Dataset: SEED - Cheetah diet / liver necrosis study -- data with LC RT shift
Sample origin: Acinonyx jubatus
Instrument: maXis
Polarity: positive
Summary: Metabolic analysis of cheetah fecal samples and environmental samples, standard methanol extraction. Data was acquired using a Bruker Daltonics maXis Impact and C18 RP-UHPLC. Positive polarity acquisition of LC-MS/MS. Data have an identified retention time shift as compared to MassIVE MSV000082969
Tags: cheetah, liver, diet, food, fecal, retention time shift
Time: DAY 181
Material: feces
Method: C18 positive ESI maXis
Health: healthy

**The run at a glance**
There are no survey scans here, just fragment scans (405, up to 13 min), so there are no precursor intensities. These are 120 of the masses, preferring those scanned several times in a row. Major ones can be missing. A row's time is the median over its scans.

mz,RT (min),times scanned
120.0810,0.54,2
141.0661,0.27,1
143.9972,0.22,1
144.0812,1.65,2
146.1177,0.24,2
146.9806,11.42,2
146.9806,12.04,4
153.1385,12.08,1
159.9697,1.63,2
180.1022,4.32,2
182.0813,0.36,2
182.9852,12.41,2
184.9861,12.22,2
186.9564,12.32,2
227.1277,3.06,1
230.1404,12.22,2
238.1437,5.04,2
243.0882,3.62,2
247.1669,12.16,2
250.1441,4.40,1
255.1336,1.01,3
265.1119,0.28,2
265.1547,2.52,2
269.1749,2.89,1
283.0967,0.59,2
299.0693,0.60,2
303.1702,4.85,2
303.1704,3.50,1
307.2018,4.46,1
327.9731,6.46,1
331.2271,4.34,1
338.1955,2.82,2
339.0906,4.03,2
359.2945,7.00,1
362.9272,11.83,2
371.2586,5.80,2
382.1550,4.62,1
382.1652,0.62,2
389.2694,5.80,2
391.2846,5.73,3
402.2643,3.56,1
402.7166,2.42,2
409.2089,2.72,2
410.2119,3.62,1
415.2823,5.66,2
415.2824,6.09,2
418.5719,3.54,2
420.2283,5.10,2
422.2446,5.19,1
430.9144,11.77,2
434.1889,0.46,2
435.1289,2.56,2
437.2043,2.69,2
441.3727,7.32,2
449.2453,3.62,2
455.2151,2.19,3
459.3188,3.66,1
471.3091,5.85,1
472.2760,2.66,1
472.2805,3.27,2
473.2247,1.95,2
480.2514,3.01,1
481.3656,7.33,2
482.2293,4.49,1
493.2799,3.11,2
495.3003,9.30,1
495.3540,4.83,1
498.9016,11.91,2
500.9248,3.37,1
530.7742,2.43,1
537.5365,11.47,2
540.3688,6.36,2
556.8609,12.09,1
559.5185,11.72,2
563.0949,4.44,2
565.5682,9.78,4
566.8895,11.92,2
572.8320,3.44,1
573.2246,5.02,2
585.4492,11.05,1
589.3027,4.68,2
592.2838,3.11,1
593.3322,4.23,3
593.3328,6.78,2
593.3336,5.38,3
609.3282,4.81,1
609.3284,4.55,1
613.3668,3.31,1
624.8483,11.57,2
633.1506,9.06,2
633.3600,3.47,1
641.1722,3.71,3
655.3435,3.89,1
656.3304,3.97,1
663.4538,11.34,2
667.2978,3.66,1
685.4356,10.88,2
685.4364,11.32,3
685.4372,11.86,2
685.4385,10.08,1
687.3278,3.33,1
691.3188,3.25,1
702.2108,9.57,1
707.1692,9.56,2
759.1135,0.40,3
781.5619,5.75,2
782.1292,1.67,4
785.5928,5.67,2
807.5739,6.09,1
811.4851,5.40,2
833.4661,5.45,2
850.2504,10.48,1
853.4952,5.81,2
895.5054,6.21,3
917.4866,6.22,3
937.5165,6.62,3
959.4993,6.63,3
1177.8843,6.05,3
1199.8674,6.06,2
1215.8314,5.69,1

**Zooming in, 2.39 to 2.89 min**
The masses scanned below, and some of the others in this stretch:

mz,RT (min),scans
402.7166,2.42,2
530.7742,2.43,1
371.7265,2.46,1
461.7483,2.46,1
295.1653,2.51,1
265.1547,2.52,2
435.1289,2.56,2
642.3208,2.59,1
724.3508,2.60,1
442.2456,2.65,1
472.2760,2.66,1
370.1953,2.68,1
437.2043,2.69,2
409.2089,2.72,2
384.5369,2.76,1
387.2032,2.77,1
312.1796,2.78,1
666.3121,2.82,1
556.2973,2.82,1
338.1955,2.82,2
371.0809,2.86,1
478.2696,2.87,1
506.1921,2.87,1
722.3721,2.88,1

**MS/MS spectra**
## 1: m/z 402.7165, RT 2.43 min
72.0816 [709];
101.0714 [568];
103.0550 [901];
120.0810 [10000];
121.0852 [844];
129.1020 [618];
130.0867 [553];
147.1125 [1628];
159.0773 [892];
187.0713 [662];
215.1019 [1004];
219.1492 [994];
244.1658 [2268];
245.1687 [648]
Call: Small ions: 159.0773 C6H11N2O3+, 130.0867 C6H12NO2+, 120.0810 C8H10N+, 103.0550 C8H7+, 101.0714 C4H9N2O+. Possible markers: 120.0810 (phenylalanine immonium).

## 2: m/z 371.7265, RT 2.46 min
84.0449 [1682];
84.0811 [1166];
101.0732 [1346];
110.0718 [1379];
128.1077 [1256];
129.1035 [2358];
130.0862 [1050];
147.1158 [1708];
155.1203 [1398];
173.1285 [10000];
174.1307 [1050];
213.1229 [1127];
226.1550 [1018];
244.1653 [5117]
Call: Small ions: 130.0862 C6H12NO2+, 128.1077 C7H14NO+, 110.0718 C5H8N3+, 84.0811 C5H10N+, 84.0449 C4H6NO+. Possible markers: 84.0449 (glutamate or glutamine fragment).

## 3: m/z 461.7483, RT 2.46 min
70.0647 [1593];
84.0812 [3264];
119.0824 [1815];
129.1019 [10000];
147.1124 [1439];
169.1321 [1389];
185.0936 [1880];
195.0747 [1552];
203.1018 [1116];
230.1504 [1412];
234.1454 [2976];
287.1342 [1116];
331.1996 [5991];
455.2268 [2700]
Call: Small ions: 84.0812 C5H10N+. Possible markers: 84.0812 (lysine or pipecolate immonium).

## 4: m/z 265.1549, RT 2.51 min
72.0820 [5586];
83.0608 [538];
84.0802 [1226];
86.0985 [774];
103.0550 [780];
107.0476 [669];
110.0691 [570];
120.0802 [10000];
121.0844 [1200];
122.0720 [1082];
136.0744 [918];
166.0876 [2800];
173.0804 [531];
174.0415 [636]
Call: [M+H]+ of C14H20N2O3; best candidate, uncertain: 2-(5-aminopentanoylamino)-3-phenylpropanoic acid, NCCCCC(=O)NC(Cc1ccccc1)C(=O)O. Class: Carboxylic acids and derivatives. A better scan would help confirm this.
Structure candidates for C14H20N2O3 [M+H]+, most likely first: 2-(5-aminopentanoylamino)-3-phenylpropanoic acid, NCCCCC(=O)NC(Cc1ccccc1)C(=O)O (69%); not listed (31%)

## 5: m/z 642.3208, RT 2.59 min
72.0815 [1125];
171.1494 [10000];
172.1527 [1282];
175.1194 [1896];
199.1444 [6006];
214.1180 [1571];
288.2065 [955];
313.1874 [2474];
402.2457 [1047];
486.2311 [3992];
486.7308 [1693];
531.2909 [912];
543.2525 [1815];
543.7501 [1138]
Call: Small ions: 171.1494 C9H19N2O+, 72.0815 C4H10N+.

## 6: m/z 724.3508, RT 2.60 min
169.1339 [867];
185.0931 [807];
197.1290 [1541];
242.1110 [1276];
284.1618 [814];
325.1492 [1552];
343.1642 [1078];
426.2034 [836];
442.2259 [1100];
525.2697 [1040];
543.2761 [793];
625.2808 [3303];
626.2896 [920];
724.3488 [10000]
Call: Ion C32H50N7O12+, likely [M+H]+ of C32H49N7O12; structure open.
Structure candidates for C32H49N7O12 [M+H]+, most likely first: CC(C)C(N)C(=O)N1CCCC1C(=O)NC(CO)C(=O)NCC(=O)NC(C(=O)NC(C(=O)NC(Cc1ccc(O)cc1)C(=O)O)C(C)O)C(C)O (in silico) (19%); not listed (81%)

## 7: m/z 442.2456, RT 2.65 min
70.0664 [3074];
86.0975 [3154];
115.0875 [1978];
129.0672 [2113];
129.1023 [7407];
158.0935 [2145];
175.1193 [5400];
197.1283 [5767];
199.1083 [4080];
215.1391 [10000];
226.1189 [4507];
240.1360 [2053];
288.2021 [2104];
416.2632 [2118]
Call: Small ions: 129.1023 C6H13N2O+. Candidate ion formulas, none certain: C23H32N5O4+, score 0.09.

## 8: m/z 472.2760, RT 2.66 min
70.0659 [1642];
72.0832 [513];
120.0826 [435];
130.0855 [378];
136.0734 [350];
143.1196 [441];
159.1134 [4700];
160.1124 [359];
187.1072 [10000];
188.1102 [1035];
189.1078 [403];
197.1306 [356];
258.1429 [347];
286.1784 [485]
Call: Tentative composition C21H38N5O7+.

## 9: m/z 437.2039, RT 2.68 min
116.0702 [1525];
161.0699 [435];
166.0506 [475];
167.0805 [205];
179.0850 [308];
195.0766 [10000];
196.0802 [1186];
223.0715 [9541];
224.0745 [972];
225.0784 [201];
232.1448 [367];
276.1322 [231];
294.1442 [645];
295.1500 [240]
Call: Tentative composition C20H29N4O7+.

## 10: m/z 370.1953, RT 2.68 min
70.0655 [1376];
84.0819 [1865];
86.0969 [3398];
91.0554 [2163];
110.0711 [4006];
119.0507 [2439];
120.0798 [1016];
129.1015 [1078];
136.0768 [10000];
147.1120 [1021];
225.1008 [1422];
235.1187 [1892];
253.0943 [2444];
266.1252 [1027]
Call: Tentative composition C15H29N3NaO6+. This ion alone may not settle the call.

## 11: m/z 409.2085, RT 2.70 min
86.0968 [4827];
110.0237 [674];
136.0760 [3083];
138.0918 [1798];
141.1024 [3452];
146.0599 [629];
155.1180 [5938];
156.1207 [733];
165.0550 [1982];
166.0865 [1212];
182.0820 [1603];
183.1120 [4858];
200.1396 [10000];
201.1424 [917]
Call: Tentatively Asn-Leu-Tyr, CC(C)CC(NC(=O)C(N)CC(N)=O)C(=O)NC(Cc1ccc(O)cc1)C(=O)O or a related isomer (C19H28N4O6, [M+H]+).
Structure candidates for C19H28N4O6 [M+H]+, most likely first: Asn-Leu-Tyr, CC(C)CC(NC(=O)C(N)CC(N)=O)C(=O)NC(Cc1ccc(O)cc1)C(=O)O (42%); Asn-Ile-Tyr, CCC(C)C(NC(=O)C(N)CC(N)=O)C(=O)NC(Cc1ccc(O)cc1)C(=O)O (10%); not listed (48%)

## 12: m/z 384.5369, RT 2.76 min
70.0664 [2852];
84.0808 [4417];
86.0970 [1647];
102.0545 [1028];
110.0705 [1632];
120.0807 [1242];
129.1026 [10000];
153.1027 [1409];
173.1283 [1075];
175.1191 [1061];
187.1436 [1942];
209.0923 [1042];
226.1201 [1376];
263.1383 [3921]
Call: Small ions: 153.1027 C8H13N2O+, 129.1026 C6H13N2O+, 120.0807 C8H10N+, 86.0970 C5H12N+, 84.0808 C5H10N+. Possible markers: 86.0970 (leucine or isoleucine immonium), 84.0808 (lysine or pipecolate immonium).

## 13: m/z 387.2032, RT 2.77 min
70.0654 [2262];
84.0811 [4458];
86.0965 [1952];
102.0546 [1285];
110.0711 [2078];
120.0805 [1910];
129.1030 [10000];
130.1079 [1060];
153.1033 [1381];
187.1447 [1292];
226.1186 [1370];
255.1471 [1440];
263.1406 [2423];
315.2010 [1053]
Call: Tentative composition C20H27N4O4+.

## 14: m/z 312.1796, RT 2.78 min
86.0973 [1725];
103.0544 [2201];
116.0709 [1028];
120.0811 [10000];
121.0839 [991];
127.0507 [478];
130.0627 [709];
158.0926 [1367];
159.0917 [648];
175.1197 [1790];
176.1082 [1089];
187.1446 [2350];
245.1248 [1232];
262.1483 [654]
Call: Small ions: 159.0917 C10H11N2+, 120.0811 C8H10N+, 116.0709 C5H10NO2+, 103.0544 C8H7+. Possible markers: 120.0811 (phenylalanine immonium).

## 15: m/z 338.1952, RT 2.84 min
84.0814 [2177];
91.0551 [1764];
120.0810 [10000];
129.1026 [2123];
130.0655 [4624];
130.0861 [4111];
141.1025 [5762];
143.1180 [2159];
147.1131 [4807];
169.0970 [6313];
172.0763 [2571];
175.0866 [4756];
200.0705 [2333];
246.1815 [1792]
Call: Small ions: 147.1131 C6H15N2O2+, 141.1025 C7H13N2O+, 130.0861 C6H12NO2+, 130.0655 C9H8N+, 120.0810 C8H10N+. Possible markers: 130.0655 (indole methylene), 120.0810 (phenylalanine immonium).

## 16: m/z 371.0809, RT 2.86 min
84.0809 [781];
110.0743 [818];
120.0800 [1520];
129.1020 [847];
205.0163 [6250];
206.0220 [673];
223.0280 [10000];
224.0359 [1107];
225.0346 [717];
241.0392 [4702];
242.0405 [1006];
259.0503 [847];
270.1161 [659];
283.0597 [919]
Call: Reads as metal adduct ion. A better scan would help confirm this.

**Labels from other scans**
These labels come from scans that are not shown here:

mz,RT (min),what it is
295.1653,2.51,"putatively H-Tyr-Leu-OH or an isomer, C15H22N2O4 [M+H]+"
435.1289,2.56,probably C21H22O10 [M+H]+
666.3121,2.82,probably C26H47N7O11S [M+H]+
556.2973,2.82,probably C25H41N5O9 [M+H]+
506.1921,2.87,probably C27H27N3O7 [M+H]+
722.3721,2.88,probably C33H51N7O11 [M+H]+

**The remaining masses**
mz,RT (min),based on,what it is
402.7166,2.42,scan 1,no label
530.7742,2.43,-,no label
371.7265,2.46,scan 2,no label
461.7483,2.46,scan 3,no label
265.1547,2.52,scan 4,"tentatively 2-(5-aminopentanoylamino)-3-phenylpropanoic acid, C14H20N2O3 [M+H]+"
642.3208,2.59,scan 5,no label
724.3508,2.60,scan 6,probably C32H49N7O12 [M+H]+
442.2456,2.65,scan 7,no label
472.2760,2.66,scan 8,tentatively C21H38N5O7+
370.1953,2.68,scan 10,tentatively C15H29N3NaO6+
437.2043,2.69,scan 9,tentatively C20H29N4O7+
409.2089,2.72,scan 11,"tentatively Asn-Leu-Tyr or an isomer, C19H28N4O6 [M+H]+"
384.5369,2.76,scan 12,no label
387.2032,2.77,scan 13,tentatively C20H27N4O4+
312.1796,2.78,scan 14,no label
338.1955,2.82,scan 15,no label
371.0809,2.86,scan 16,probably a metal adduct ion
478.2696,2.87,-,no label